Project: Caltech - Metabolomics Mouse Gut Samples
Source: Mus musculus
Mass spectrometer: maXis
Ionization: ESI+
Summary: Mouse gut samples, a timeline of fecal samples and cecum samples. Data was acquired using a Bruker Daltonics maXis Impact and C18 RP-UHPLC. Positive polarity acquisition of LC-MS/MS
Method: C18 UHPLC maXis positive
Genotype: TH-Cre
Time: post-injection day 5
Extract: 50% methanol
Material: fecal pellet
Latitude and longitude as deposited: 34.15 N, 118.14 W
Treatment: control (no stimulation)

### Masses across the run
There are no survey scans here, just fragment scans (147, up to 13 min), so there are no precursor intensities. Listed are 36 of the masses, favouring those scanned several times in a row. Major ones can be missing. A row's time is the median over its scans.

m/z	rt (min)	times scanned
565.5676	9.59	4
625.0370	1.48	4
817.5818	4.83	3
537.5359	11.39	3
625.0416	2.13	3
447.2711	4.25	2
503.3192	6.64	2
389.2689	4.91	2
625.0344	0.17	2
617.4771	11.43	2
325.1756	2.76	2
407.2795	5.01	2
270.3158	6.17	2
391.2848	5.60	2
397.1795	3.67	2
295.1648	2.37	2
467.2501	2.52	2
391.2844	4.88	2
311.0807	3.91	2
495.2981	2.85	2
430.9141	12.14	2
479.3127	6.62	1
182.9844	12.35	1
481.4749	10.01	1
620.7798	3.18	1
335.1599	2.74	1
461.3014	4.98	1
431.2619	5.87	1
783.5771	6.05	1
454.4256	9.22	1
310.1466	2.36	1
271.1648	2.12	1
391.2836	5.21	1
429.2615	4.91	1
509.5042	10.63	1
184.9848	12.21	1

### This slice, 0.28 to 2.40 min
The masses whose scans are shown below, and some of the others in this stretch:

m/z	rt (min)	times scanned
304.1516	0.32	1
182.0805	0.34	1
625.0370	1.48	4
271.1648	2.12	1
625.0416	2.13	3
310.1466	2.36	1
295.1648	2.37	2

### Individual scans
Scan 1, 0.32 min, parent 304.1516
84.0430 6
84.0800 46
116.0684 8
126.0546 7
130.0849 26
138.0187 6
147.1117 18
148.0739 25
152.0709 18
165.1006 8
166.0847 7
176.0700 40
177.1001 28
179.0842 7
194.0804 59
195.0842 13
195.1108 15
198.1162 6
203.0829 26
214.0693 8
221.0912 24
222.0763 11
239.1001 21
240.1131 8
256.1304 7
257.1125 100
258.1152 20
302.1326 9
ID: Best ion formula, uncertain: C15H23NNaO4+.
Assigned peaks: 257.1125 C14H18NaO3+ (loss of CH5NO); 256.1304 C14H19NNaO2+ (loss of CH4O2); 194.0804 C10H12NO3+; 179.0842 C14H11+; 176.0700 C10H10NO2+; 166.0847 C9H12NO2+; 152.0709 C8H10NO2+; 138.0187 C6H4NO3+; 130.0849 C6H12NO2+; 126.0546 C6H8NO2+; 84.0800 C5H10N+

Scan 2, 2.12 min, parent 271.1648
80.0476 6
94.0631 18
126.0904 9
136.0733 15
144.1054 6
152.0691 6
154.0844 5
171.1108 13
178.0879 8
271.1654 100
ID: Best ion formula, uncertain: C13H23N2O4+. This scan alone may not settle the call.

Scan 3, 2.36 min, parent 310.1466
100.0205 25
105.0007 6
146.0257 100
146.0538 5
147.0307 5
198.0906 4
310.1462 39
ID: C16H24NO3S+; most likely C16H23NO3S as [M+H]+. No structure assigned. Class: Carboxylic acids and derivatives. This scan alone may not settle the call.
Candidates for C16H23NO3S [M+H]+, with the chance of each: CCC(C)(C)c1ccc(OCC2NC(C(=O)O)CS2)cc1, p=13%; Cc1ccc(C(C)(C)C)c(OCC2NC(C(=O)O)CS2)c1, p=3%; other, p=84%
Assigned peaks: 310.1462 C16H24NO3S+ precursor; 198.0906 C13H12NO+; 146.0257 C5H8NO2S+; 105.0007 C3H5O2S+; 100.0205 C4H6NS+

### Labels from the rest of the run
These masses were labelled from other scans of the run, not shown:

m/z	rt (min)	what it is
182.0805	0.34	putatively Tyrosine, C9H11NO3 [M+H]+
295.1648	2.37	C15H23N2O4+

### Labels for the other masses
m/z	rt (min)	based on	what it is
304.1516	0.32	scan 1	tentatively C15H23NNaO4+
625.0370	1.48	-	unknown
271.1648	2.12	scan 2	tentatively C13H23N2O4+
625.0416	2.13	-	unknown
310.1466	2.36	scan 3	probably C16H23NO3S [M+H]+